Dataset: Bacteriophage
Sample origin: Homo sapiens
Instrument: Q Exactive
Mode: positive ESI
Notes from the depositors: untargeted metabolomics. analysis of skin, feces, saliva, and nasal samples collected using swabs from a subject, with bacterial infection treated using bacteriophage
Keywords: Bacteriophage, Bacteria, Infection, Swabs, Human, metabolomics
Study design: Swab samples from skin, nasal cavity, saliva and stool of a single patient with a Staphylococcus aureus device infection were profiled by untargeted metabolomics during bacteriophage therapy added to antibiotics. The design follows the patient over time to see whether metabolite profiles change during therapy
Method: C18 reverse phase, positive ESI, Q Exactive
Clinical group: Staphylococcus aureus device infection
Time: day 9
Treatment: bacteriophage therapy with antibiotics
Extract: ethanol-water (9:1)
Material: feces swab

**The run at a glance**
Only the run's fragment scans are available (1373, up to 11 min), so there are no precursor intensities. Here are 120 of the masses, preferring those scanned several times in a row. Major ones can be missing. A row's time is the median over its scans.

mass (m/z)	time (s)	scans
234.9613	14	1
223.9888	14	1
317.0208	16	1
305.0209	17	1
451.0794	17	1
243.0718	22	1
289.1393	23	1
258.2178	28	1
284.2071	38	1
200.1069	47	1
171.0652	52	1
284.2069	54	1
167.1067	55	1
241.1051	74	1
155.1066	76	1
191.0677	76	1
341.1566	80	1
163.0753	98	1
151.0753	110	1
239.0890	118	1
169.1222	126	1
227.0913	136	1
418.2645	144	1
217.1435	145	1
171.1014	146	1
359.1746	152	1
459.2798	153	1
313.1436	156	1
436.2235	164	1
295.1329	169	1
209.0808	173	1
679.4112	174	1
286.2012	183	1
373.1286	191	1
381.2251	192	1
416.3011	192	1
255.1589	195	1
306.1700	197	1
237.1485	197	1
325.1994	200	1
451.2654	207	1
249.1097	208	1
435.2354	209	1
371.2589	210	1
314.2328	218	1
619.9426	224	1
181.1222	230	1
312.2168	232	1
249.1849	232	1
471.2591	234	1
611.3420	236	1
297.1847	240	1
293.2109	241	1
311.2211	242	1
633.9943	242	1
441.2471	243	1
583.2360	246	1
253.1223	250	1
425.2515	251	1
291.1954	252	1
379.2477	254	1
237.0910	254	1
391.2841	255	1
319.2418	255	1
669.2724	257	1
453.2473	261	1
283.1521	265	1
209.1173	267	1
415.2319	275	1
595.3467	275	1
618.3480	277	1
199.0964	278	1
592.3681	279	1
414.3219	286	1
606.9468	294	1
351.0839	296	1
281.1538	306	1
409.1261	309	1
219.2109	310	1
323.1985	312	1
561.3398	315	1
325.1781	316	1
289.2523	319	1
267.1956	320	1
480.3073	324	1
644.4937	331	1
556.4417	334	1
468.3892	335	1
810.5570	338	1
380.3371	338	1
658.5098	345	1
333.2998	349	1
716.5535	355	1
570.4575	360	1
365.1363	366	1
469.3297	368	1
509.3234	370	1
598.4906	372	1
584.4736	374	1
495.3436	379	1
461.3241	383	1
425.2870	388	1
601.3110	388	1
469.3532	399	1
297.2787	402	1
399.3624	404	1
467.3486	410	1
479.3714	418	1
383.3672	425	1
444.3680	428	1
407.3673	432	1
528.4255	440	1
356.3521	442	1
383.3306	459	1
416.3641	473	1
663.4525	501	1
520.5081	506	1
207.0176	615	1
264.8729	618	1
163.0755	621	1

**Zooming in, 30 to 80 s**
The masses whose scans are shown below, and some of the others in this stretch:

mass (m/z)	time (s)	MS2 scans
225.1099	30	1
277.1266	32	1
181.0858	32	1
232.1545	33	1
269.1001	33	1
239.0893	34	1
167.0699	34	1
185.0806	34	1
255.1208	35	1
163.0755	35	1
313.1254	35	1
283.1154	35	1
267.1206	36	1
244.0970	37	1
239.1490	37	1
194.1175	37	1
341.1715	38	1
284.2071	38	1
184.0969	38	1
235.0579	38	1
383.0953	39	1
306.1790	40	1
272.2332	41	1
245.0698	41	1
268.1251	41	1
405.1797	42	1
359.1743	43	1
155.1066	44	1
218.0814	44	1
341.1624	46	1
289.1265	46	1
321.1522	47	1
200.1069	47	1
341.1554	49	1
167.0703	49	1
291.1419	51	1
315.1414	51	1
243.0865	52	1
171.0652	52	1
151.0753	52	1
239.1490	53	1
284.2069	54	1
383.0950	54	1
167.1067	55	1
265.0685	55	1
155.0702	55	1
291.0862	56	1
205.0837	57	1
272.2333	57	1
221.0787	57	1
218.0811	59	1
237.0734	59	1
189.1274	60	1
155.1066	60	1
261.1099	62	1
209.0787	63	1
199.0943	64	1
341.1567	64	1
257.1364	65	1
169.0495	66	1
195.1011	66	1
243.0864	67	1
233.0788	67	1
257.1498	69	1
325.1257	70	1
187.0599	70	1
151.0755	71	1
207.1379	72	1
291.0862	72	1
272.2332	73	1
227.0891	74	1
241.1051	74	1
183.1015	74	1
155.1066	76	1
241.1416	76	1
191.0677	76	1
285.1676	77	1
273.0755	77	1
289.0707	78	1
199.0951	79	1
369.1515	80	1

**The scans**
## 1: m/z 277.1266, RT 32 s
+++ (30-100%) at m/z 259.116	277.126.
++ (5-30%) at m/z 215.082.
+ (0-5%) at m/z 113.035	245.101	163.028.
Ion formula probably C10H22NaO7+. This scan alone may not settle the call.
Fragment ions:
- 259.116 C10H20NaO6+ (H2O lost)
- 277.126 C10H22NaO7+ precursor

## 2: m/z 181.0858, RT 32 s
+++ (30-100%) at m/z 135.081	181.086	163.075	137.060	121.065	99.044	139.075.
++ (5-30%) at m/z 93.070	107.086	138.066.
Ion formula C10H13O3+; adduct and structure open.
Fragment ions:
- 93.070 C7H9+ (C3H4O3 lost)
- 99.044 C5H7O2+ (C5H6O lost)
- 107.086 C8H11+ (C2H2O3 lost)
- 121.065 C8H9O+ (C2H4O2 lost)
- 135.081 C9H11O+ (CH2O2 lost)
- 137.060 C8H9O2+ (C2H4O lost)
- 139.075 C8H11O2+ (C2H2O lost)
- 163.075 C10H11O2+ (H2O lost)
- 181.086 C10H13O3+ precursor

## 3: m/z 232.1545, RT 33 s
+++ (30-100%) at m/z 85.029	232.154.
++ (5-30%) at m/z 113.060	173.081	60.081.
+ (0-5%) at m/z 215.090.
Lipid CAR 4:0 (C11H22NO4, [M]+), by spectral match. The spectrum gives chain length, not branching or attachment site. (acylcarnitine).
Fragment ions:
- 60.081 C3H10N+
- 85.029 C4H5O2+
- 173.081 C8H13O4+ (C3H9N lost)
- 232.154 C11H22NO4+ precursor

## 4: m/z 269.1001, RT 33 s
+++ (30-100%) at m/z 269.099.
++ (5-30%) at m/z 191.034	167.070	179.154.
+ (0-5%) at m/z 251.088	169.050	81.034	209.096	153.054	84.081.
By mass alone: 84.081 C5H10N+, 81.034 C5H5O+.

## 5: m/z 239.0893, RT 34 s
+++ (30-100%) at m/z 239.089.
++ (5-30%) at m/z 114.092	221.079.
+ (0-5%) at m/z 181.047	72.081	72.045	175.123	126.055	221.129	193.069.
Ion formula C10H16NaO5+; adduct and structure open. This scan alone may not settle the call.

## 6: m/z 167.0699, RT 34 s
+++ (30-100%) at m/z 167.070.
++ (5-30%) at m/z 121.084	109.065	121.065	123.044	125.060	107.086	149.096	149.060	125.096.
Losses from the precursor: H2O to 149.060, C2H2O to 125.060, CH2O2 to 121.065. By mass alone: 125.060 C7H9O2+, 123.044 C7H7O2+, 121.065 C8H9O+, 109.065 C7H9O+, 107.086 C8H11+.

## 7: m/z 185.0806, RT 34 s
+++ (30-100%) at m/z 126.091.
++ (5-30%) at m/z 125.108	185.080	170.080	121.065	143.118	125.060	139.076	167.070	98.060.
Ion formula C9H13O4+; adduct and structure open. Much of the strong signal is not assigned to this ion.

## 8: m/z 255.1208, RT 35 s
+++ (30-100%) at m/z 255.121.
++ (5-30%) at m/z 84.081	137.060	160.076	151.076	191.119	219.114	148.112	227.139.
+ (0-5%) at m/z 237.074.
By mass alone: 148.112 C10H14N+, 84.081 C5H10N+.

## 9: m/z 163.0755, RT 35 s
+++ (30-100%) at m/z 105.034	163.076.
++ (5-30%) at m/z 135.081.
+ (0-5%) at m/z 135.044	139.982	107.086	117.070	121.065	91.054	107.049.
Ion formula C10H11O2+; adduct and structure open.
Fragment ions:
- 105.034 C7H5O+ (C3H6O lost)
- 107.086 C8H11+ (C2O2 lost)
- 135.044 C8H7O2+ (C2H4 lost)
- 135.081 C9H11O+ (CO lost)
- 163.076 C10H11O2+ precursor

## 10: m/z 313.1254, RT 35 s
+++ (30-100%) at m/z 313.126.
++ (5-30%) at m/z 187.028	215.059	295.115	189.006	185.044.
Ion formula probably C13H22NaO7+. This ion alone may not settle the call.

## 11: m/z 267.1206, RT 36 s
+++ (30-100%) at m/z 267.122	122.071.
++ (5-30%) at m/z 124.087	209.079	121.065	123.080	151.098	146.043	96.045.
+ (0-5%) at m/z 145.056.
Ion formula probably C12H20NaO5+. This scan alone may not settle the call.

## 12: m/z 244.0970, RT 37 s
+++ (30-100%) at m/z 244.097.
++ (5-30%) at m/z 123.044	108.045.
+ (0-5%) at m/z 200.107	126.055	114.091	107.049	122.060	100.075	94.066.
Ion formula probably C14H14NO3+.
Fragment ions:
- 94.066 C6H8N+
- 107.049 C7H7O+
- 108.045 C6H6NO+
- 122.060 C7H8NO+
- 123.044 C7H7O2+
- 126.055 C6H8NO2+
- 200.107 C13H14NO+ (CO2 lost)
- 244.097 C14H14NO3+ precursor
Possible structures for C14H13NO3 [M+H]+ (probability):
- N-[(3,4-dihydroxyphenyl)methyl]benzamide, O=C(NCc1ccc(O)c(O)c1)c1ccccc1 (0.08)
- 4-{(E)-[(2-methoxyphenyl)imino]methyl}benzene-1,3-diol, COc1ccccc1N=Cc1ccc(O)cc1O (0.07)
- 4-(4-methoxyanilino)benzoic acid, COc1ccc(Nc2ccc(C(=O)O)cc2)cc1 (0.04)
- none of these (0.81)

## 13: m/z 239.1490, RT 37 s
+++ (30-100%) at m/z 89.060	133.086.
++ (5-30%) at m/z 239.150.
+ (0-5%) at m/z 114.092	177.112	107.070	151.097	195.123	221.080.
Ion formula C10H23O6+; adduct and structure open. Likely class: Organooxygen compounds.
Fragment ions:
- 89.060 C4H9O2+
- 133.086 C6H13O3+
- 239.150 C10H23O6+ precursor

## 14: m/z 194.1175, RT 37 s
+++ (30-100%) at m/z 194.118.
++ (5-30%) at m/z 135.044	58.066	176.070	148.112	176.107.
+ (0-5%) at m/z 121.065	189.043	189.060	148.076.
Ion C11H16NO2+, likely [M+H]+ of C11H15NO2; structure open.
Fragment ions:
- 58.066 C3H8N+
- 121.065 C8H9O+ (C3H7NO lost)
- 135.044 C8H7O2+ (C3H9N lost)
- 148.076 C9H10NO+ (C2H6O lost)
- 148.112 C10H14N+ (CH2O2 lost)
- 176.107 C11H14NO+ (H2O lost)
- 194.118 C11H16NO2+ precursor

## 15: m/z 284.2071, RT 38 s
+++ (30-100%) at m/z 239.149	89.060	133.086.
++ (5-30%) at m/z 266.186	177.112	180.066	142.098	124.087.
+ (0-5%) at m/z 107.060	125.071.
Ion formula probably C12H30NO6+.
Fragment ions:
- 89.060 C4H9O2+
- 133.086 C6H13O3+
- 239.149 C10H23O6+ (C2H7N lost)

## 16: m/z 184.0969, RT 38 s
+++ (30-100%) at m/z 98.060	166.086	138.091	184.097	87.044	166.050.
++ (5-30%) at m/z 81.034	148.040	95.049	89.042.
Ion formula C9H14NO3+; adduct and structure open.
Fragment ions:
- 81.034 C5H5O+
- 87.044 C4H7O2+ (C5H7NO lost)
- 95.049 C6H7O+ (C3H7NO2 lost)
- 98.060 C5H8NO+ (C4H6O2 lost)
- 138.091 C8H12NO+ (CH2O2 lost)
- 166.086 C9H12NO2+ (H2O lost)
- 184.097 C9H14NO3+ precursor
Possible structures (probability):
- 4-(4-oxopentanoylamino)butanoic acid, CC(=O)CCC(=O)NCCCC(=O)O as [M+H-H2O]+ (0.31)
- 4-(pent-4-ynoylamino)butanoic acid, C#CCCC(=O)NCCCC(=O)O as [M+H]+ (0.06)
- none of these (0.63)

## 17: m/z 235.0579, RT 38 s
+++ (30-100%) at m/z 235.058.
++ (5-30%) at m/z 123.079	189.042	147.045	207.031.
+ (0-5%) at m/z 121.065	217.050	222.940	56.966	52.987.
Ion formula probably C10H12NaO5+. This ion alone may not settle the call.

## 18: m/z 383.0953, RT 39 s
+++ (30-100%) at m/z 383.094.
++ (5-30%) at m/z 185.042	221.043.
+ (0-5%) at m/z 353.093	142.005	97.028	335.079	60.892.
Ion formula probably C15H20NaO10+.
Fragment ions:
- 97.028 C5H5O2+
- 185.042 C6H10NaO5+
- 221.043 C9H10NaO5+
- 383.094 C15H20NaO10+ precursor
Possible structures for C15H20O10 [M+Na]+ (probability):
- Glucosyringic acid, COc1cc(C(=O)O)cc(OC)c1OC1OC(CO)C(O)C(O)C1O (0.06)
- COc1cc(C(=O)OC2C(O)C(O)C(O)C(O)C2O)cc(OC)c1O (0.06)
- Benzoic acid + 1O, 2MeO, O-Hex, COc1cc(C(=O)OC2OC(CO)C(O)C(O)C2O)cc(OC)c1O (0.06)
- COc1cc(C(=O)OC2OC(CO)C(O)C(O)C2O)cc(O)c1OC (0.05)
- COc1cc(C(=O)O)c(OC)cc1OC1OC(CO)C(O)C(O)C1O (in silico) (0.03)
- none of these (0.74)

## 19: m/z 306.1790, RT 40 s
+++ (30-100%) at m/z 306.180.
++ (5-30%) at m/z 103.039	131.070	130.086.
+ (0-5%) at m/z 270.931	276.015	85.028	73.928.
By mass alone: 131.070 C6H11O3+, 130.086 C6H12NO2+, 103.039 C4H7O3+, 85.028 C4H5O2+.

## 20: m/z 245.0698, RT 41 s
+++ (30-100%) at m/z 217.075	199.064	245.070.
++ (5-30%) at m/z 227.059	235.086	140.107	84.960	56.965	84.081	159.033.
Reads as metal adduct ion.

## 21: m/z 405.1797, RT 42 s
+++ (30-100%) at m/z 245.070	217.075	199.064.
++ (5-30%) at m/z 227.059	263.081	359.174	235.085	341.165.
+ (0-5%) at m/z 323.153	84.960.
Ranked ion formulas (unconfirmed): C15H35O8P2+ 0.23.

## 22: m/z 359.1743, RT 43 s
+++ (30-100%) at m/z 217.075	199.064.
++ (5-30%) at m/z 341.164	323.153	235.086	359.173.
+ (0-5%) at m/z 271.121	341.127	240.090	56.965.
Losses from the precursor: H2O to 341.164, 2 H2O to 323.153. Ranked ion formulas (unconfirmed): C14H33O6P2+ 0.58; C15H27N4O4S+ 0.09. Top candidate: [M+H]+ of C14H32O6P2. Under C14H33O6P2+: peaks explained: 341.164 C14H31O5P2+, 323.153 C14H29O4P2+, 235.086 C6H21O5P2+, 217.075 C6H19O4P2+, 199.064 C6H17O3P2+.

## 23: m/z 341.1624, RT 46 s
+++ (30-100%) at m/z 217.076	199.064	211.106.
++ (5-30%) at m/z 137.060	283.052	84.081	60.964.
By mass alone: 137.060 C8H9O2+, 84.081 C5H10N+.

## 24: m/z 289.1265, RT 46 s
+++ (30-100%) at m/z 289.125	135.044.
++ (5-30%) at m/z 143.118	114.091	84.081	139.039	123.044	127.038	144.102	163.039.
By mass alone: 144.102 C7H14NO2+, 143.118 C7H15N2O+, 139.039 C7H7O3+, 123.044 C7H7O2+, 114.091 C6H12NO+, 84.081 C5H10N+.

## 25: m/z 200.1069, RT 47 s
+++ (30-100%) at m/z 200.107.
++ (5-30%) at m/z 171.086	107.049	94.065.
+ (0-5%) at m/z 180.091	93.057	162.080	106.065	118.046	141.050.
Ion C13H14NO+, likely [M+H]+ of C13H13NO; structure open.
Fragment ions:
- 93.057 C6H7N+•
- 94.065 C6H8N+
- 106.065 C7H8N+ (C6H6O lost)
- 107.049 C7H7O+ (C6H7N lost)
- 200.107 C13H14NO+ precursor

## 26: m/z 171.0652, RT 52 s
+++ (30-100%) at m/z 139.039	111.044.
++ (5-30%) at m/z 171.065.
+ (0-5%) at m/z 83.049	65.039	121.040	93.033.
Ion C8H11O4+, likely [M+H]+ of C8H10O4; structure open.
Fragment ions:
- 65.039 C5H5+
- 83.049 C5H7O+ (C3H4O3 lost)
- 111.044 C6H7O2+ (C2H4O2 lost)
- 139.039 C7H7O3+ (CH4O lost)
- 171.065 C8H11O4+ precursor

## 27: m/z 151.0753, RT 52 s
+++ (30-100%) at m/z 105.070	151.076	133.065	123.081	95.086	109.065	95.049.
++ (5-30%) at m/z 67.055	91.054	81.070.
Ion formula C9H11O2+; adduct and structure open.
Fragment ions:
- 67.055 C5H7+ (C4H4O2 lost)
- 81.070 C6H9+ (C3H2O2 lost)
- 91.054 C7H7+ (C2H4O2 lost)
- 95.049 C6H7O+ (C3H4O lost)
- 95.086 C7H11+ (C2O2 lost)
- 105.070 C8H9+ (CH2O2 lost)
- 109.065 C7H9O+ (C2H2O lost)
- 123.081 C8H11O+ (CO lost)
- 133.065 C9H9O+ (H2O lost)
- 151.076 C9H11O2+ precursor
Possible structures for C9H12O3 [M+H-H2O]+ (probability):
- 4-(cyclopenten-1-yl)-4-oxobutanoic acid, O=C(O)CCC(=O)C1=CCCC1 (0.12)
- 3-(4-oxocyclohex-2-en-1-yl)propanoic acid, O=C(O)CCC1C=CC(=O)CC1 (0.08)
- none of these (0.80)

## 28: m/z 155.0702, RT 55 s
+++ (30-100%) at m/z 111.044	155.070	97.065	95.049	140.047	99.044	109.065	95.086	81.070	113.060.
Ion formula C8H11O3+; adduct and structure open.
Fragment ions:
- 81.070 C6H9+ (C2H2O3 lost)
- 95.049 C6H7O+ (C2H4O2 lost)
- 97.065 C6H9O+ (C2H2O2 lost)
- 99.044 C5H7O2+ (C3H4O lost)
- 109.065 C7H9O+ (CH2O2 lost)
- 111.044 C6H7O2+ (C2H4O lost)
- 113.060 C6H9O2+ (C2H2O lost)
- 140.047 C7H8O3+•
- 155.070 C8H11O3+ precursor

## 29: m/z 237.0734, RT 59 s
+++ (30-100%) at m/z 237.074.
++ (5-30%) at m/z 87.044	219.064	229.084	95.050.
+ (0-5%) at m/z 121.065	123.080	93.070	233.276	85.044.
Ion formula probably C10H14NaO5+.
Fragment ions:
- 87.044 C4H7O2+
- 93.070 C7H9+
- 95.050 C6H7O+
- 121.065 C8H9O+
- 123.080 C8H11O+
- 219.064 C10H12NaO4+ (H2O lost)
- 237.074 C10H14NaO5+ precursor

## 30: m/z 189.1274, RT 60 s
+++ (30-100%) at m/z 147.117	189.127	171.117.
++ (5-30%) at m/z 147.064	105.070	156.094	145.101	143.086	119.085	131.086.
Ion formula C13H17O+; adduct and structure open.
Fragment ions:
- 105.070 C8H9+ (C5H8O lost)
- 119.085 C9H11+ (C4H6O lost)
- 131.086 C10H11+ (C3H6O lost)
- 143.086 C11H11+ (C2H6O lost)
- 145.101 C11H13+ (C2H4O lost)
- 147.117 C11H15+ (C2H2O lost)
- 156.094 C12H12+•
- 171.117 C13H15+ (H2O lost)
- 189.127 C13H17O+ precursor

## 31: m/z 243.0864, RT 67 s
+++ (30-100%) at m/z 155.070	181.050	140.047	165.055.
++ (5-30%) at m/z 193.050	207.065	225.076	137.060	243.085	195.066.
Ion C11H15O6+, likely [M+H]+ of C11H14O6; structure open. Likely class: Organooxygen compounds.
Fragment ions:
- 137.060 C8H9O2+
- 140.047 C7H8O3+•
- 155.070 C8H11O3+ (C3H4O3 lost)
- 165.055 C9H9O3+ (C2H6O3 lost)
- 181.050 C9H9O4+ (C2H6O2 lost)
- 193.050 C10H9O4+
- 195.066 C10H11O4+ (CH4O2 lost)
- 207.065 C11H11O4+ (2 H2O lost)
- 225.076 C11H13O5+ (H2O lost)
- 243.085 C11H15O6+ precursor
Possible structures for C11H14O6 [M+H]+ (probability):
- 2,3-dihydroxy-1-(4-hydroxy-3,5-dimethoxyphenyl)propan-1-one, COc1cc(C(=O)C(O)CO)cc(OC)c1O (0.48)
- methyl 2-hydroxy-2-(4-hydroxy-3,5-dimethoxyphenyl)acetate, COC(=O)C(O)c1cc(OC)c(O)c(OC)c1 (0.04)
- none of these (0.48)

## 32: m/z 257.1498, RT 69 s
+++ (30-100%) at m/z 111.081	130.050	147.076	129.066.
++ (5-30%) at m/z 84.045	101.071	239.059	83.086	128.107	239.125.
Ion C12H21N2O4+, likely [M+H]+ of C12H20N2O4; structure open. Likely class: Carboxylic acids and derivatives.
Fragment ions:
- 83.086 C6H11+
- 84.045 C4H6NO+
- 101.071 C4H9N2O+
- 111.081 C7H11O+
- 128.107 C7H14NO+
- 129.066 C5H9N2O2+
- 130.050 C5H8NO3+
- 147.076 C5H11N2O3+
Possible structures for C12H20N2O4 [M+H]+ (probability):
- N(2)-[(2E)-3-methylhex-2-enoyl]-glutamine, CCCC(C)=CC(=O)NC(CCC(N)=O)C(=O)O (0.17)
- 5-amino-2-(hept-2-enoylamino)-5-oxopentanoic acid, CCCCC=CC(=O)NC(CCC(N)=O)C(=O)O (in silico) (0.06)
- none of these (0.77)

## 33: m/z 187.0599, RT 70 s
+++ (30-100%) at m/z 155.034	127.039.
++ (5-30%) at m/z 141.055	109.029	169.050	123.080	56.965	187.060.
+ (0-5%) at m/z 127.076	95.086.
Ion C8H11O5+, likely [M+H]+ of C8H10O5; structure open.
Fragment ions:
- 109.029 C6H5O2+ (C2H6O3 lost)
- 127.039 C6H7O3+ (C2H4O2 lost)
- 141.055 C7H9O3+ (CH2O2 lost)
- 155.034 C7H7O4+ (CH4O lost)
- 169.050 C8H9O4+ (H2O lost)
- 187.060 C8H11O5+ precursor
Possible structures for C8H10O5 [M+H]+ (probability):
- 5,6-dimethoxybenzene-1,2,4-triol, COc1c(O)cc(O)c(O)c1OC (0.08)
- 3,6-dimethoxybenzene-1,2,4-triol, COc1cc(O)c(OC)c(O)c1O (in silico) (0.07)
- 2,4-dimethoxybenzene-1,3,5-triol, COc1c(O)cc(O)c(OC)c1O (0.04)
- 4R-Talactone B, COC(=O)CC1=C(O)C(=O)OC1C (0.04)
- none of these (0.77)

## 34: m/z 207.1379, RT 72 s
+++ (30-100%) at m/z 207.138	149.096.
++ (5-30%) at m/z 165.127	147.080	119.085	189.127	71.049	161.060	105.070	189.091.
Ion formula C13H19O2+; adduct and structure open.
Fragment ions:
- 71.049 C4H7O+
- 105.070 C8H9+
- 119.085 C9H11+ (C4H8O2 lost)
- 147.080 C10H11O+ (C3H8O lost)
- 149.096 C10H13O+ (C3H6O lost)
- 165.127 C11H17O+ (C2H2O lost)
- 189.127 C13H17O+ (H2O lost)
- 207.138 C13H19O2+ precursor

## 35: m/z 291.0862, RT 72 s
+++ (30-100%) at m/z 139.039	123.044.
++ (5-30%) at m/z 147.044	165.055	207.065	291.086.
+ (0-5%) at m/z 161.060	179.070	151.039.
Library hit: epicatechin; C15H14O6; [M+H]+; Oc1cc(O)c2c(c1)OC(c1ccc(O)c(O)c1)C(O)C2. Alternative with the same formula: 3`,4,4`,5,7-Pentahydroxyflavan (Oc1cc(O)c2c(c1)OC(c1ccc(O)c(O)c1)CC2O).
Fragment ions:
- 123.044 C7H7O2+
- 139.039 C7H7O3+
- 147.044 C9H7O2+
- 151.039 C8H7O3+
- 161.060 C10H9O2+
- 165.055 C9H9O3+
- 179.070 C10H11O3+
- 207.065 C11H11O4+ (C4H4O2 lost)
- 291.086 C15H15O6+ precursor

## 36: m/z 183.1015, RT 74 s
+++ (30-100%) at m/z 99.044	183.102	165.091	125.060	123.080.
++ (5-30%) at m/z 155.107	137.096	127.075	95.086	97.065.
Ion C10H15O3+, likely [M+H]+ of C10H14O3; structure open.
Fragment ions:
- 95.086 C7H11+ (C3H4O3 lost)
- 97.065 C6H9O+ (C4H6O2 lost)
- 99.044 C5H7O2+ (C5H8O lost)
- 123.080 C8H11O+ (C2H4O2 lost)
- 125.060 C7H9O2+ (C3H6O lost)
- 127.075 C7H11O2+ (C3H4O lost)
- 137.096 C9H13O+ (CH2O2 lost)
- 155.107 C9H15O2+ (CO lost)
- 165.091 C10H13O2+ (H2O lost)
- 183.102 C10H15O3+ precursor

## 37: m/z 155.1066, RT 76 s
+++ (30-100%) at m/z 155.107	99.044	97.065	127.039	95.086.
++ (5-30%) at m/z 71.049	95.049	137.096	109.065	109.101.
Ion formula C9H15O2+; adduct and structure open.
Fragment ions:
- 71.049 C4H7O+ (C5H8O lost)
- 95.049 C6H7O+ (C3H8O lost)
- 95.086 C7H11+ (C2H4O2 lost)
- 97.065 C6H9O+ (C3H6O lost)
- 99.044 C5H7O2+ (C4H8 lost)
- 109.065 C7H9O+ (C2H6O lost)
- 109.101 C8H13+ (CH2O2 lost)
- 137.096 C9H13O+ (H2O lost)
- 155.107 C9H15O2+ precursor

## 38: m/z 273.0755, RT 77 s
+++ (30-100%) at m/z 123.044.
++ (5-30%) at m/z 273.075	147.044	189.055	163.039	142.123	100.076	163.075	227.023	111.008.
Ion formula C15H13O5+; adduct and structure open.
Fragment ions:
- 111.008 C5H3O3+
- 123.044 C7H7O2+
- 147.044 C9H7O2+
- 163.039 C9H7O3+
- 189.055 C11H9O3+ (C4H4O2 lost)
- 273.075 C15H13O5+ precursor

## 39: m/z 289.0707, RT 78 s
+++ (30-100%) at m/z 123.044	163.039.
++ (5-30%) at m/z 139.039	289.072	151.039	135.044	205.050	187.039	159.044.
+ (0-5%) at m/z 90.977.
Ion C15H13O6+, likely [M+H]+ of C15H12O6; structure open.
Fragment ions:
- 123.044 C7H7O2+
- 135.044 C8H7O2+
- 139.039 C7H7O3+
- 151.039 C8H7O3+
- 159.044 C10H7O2+
- 163.039 C9H7O3+
- 187.039 C11H7O3+
- 205.050 C11H9O4+ (C4H4O2 lost)
- 289.072 C15H13O6+ precursor
Possible structures (probability):
- O=C1Cc2c(O)cc(O)cc2OC1c1ccc(O)c(O)c1 as [M+H]+ (0.10)
- Leucocyanidin, Oc1cc(O)c2c(c1)OC(c1ccc(O)c(O)c1)C(O)C2O as [M+H-H2O]+ (0.06)
- none of these (0.84)

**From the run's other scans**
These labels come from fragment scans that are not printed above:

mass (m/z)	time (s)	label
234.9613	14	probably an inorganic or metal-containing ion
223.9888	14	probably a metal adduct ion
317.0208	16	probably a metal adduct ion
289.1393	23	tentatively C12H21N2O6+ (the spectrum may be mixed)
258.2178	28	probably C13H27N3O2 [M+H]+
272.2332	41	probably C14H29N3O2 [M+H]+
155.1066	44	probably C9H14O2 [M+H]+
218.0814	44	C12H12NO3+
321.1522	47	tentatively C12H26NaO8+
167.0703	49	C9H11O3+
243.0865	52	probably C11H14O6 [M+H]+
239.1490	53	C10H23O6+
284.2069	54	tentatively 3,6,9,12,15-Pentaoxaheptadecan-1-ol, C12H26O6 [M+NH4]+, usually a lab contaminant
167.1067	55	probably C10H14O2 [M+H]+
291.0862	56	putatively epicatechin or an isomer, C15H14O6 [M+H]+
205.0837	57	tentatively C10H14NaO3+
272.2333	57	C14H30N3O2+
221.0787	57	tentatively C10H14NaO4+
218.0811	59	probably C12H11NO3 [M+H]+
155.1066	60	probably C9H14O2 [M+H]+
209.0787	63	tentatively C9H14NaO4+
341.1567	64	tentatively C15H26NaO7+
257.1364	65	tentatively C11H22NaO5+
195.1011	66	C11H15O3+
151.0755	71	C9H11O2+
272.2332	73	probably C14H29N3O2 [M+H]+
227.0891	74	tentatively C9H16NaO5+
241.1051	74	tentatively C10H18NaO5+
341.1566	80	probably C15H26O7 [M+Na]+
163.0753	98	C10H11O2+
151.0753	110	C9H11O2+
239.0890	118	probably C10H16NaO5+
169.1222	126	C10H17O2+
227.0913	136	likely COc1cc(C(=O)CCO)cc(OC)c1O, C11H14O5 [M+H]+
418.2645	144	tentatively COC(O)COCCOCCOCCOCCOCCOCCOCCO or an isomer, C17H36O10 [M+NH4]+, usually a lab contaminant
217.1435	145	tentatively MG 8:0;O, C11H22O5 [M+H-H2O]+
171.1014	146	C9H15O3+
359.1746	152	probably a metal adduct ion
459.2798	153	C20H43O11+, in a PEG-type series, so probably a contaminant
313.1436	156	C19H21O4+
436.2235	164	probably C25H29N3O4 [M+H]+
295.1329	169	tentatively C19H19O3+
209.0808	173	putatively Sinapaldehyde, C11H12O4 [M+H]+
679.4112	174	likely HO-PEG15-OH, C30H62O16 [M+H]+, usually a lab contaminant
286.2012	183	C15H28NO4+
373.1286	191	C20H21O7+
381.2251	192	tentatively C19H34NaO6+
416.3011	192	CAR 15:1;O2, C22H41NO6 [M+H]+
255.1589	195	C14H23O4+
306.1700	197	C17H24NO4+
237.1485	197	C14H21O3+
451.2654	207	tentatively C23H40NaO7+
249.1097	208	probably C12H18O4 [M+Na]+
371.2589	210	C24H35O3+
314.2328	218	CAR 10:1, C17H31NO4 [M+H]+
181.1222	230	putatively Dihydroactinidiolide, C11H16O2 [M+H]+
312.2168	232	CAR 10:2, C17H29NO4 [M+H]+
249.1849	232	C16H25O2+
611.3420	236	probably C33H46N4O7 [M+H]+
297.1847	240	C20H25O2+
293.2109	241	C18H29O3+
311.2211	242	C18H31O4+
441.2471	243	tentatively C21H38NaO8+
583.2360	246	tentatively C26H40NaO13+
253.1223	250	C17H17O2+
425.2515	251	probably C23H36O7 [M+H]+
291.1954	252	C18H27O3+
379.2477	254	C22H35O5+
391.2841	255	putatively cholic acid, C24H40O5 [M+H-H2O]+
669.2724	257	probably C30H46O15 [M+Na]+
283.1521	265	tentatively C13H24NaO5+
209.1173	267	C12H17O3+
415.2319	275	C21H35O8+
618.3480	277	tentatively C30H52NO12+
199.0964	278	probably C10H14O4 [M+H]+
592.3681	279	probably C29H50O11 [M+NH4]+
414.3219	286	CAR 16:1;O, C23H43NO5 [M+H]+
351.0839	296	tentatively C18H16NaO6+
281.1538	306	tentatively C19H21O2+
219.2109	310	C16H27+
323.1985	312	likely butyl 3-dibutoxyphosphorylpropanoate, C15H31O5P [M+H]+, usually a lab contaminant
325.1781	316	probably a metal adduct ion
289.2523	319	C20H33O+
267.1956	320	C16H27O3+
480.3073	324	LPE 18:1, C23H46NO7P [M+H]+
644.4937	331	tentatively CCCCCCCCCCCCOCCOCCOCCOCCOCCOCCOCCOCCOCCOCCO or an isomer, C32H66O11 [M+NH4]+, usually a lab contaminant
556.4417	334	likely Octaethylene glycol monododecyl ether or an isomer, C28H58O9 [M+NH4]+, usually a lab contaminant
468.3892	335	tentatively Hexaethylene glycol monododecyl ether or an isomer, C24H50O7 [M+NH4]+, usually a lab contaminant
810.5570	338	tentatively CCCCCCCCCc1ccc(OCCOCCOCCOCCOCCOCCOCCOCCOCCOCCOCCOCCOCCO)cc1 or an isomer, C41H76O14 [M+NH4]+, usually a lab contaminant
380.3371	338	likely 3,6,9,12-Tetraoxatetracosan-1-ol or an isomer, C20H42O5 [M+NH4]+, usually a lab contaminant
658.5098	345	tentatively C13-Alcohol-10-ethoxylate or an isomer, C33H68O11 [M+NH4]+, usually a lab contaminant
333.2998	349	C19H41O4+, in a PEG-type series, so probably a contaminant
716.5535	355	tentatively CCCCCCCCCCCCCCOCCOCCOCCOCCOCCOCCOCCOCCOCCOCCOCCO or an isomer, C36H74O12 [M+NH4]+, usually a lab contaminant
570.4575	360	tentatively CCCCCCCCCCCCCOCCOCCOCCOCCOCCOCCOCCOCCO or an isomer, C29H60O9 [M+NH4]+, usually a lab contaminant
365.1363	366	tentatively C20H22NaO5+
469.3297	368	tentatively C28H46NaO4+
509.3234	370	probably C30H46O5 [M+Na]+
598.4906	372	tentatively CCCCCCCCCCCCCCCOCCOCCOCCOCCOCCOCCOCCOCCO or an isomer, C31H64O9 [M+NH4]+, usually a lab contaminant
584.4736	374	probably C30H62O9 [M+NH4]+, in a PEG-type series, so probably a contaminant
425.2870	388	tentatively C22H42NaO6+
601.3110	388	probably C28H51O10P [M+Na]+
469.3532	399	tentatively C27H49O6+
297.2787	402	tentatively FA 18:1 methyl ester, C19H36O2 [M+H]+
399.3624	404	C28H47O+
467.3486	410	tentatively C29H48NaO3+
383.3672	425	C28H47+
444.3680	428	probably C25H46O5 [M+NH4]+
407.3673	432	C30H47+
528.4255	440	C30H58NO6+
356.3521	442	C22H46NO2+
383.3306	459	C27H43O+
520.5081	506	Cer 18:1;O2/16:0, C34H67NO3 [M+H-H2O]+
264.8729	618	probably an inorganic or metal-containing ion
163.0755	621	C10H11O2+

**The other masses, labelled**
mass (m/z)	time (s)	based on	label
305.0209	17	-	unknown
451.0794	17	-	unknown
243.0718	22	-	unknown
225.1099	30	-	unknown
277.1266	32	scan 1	tentatively C10H22NaO7+
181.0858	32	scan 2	C10H13O3+
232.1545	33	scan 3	putatively CAR 4:0, C11H22NO4 [M]+
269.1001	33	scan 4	unknown
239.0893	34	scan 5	probably C10H16NaO5+
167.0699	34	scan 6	unknown
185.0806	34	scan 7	probably C9H13O4+ (the spectrum may be mixed)
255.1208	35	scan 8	unknown
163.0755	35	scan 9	C10H11O2+
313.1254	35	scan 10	tentatively C13H22NaO7+
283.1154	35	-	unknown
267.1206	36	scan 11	tentatively C12H20NaO5+
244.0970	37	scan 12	tentatively C14H14NO3+
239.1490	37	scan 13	C10H23O6+
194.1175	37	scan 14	probably C11H15NO2 [M+H]+
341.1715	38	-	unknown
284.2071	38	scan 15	tentatively C12H30NO6+
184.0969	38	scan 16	C9H14NO3+
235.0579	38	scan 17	tentatively C10H12NaO5+
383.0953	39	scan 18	tentatively C15H20NaO10+
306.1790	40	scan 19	unknown
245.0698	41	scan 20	probably a metal adduct ion
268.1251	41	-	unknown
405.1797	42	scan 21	unknown
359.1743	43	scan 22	unknown
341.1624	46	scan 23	unknown
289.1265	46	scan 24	unknown
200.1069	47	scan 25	probably C13H13NO [M+H]+
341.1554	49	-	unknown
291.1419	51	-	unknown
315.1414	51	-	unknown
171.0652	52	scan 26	probably C8H10O4 [M+H]+
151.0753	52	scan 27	C9H11O2+
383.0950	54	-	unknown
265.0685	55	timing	probably [M+Na]+ of the molecule that gives 243.0865 (C11H14O6)
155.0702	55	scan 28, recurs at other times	C8H11O3+ (perhaps background, or a peak's tail)
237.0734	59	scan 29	tentatively C10H14NaO5+
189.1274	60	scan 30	C13H17O+
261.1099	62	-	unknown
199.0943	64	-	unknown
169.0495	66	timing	probably [M+H-H2O]+ of the molecule that gives 187.0599 (C8H10O5)
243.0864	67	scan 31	probably C11H14O6 [M+H]+
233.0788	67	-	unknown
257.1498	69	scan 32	probably C12H20N2O4 [M+H]+
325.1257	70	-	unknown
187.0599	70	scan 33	probably C8H10O5 [M+H]+
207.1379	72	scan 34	C13H19O2+
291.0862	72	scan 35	putatively epicatechin or an isomer, C15H14O6 [M+H]+
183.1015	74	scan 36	probably C10H14O3 [M+H]+
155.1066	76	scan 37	C9H15O2+
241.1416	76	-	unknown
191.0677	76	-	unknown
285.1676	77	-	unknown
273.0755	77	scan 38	C15H13O5+
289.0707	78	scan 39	probably C15H12O6 [M+H]+
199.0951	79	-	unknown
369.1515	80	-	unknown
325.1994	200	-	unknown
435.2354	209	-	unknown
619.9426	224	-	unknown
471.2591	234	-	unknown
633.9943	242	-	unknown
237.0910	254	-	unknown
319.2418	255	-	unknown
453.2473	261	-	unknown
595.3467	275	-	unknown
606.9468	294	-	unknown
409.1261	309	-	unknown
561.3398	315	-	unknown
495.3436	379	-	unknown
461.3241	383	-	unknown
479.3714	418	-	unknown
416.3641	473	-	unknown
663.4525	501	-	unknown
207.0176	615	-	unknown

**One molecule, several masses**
- At 52 s, 2 masses probably come from one molecule, C11H14O6: 243.0865 [M+H]+ and 265.0685 [M+Na]+.
- At 70 s, 2 masses probably come from one molecule, C8H10O5: 187.0599 [M+H]+ and 169.0495 [M+H-H2O]+.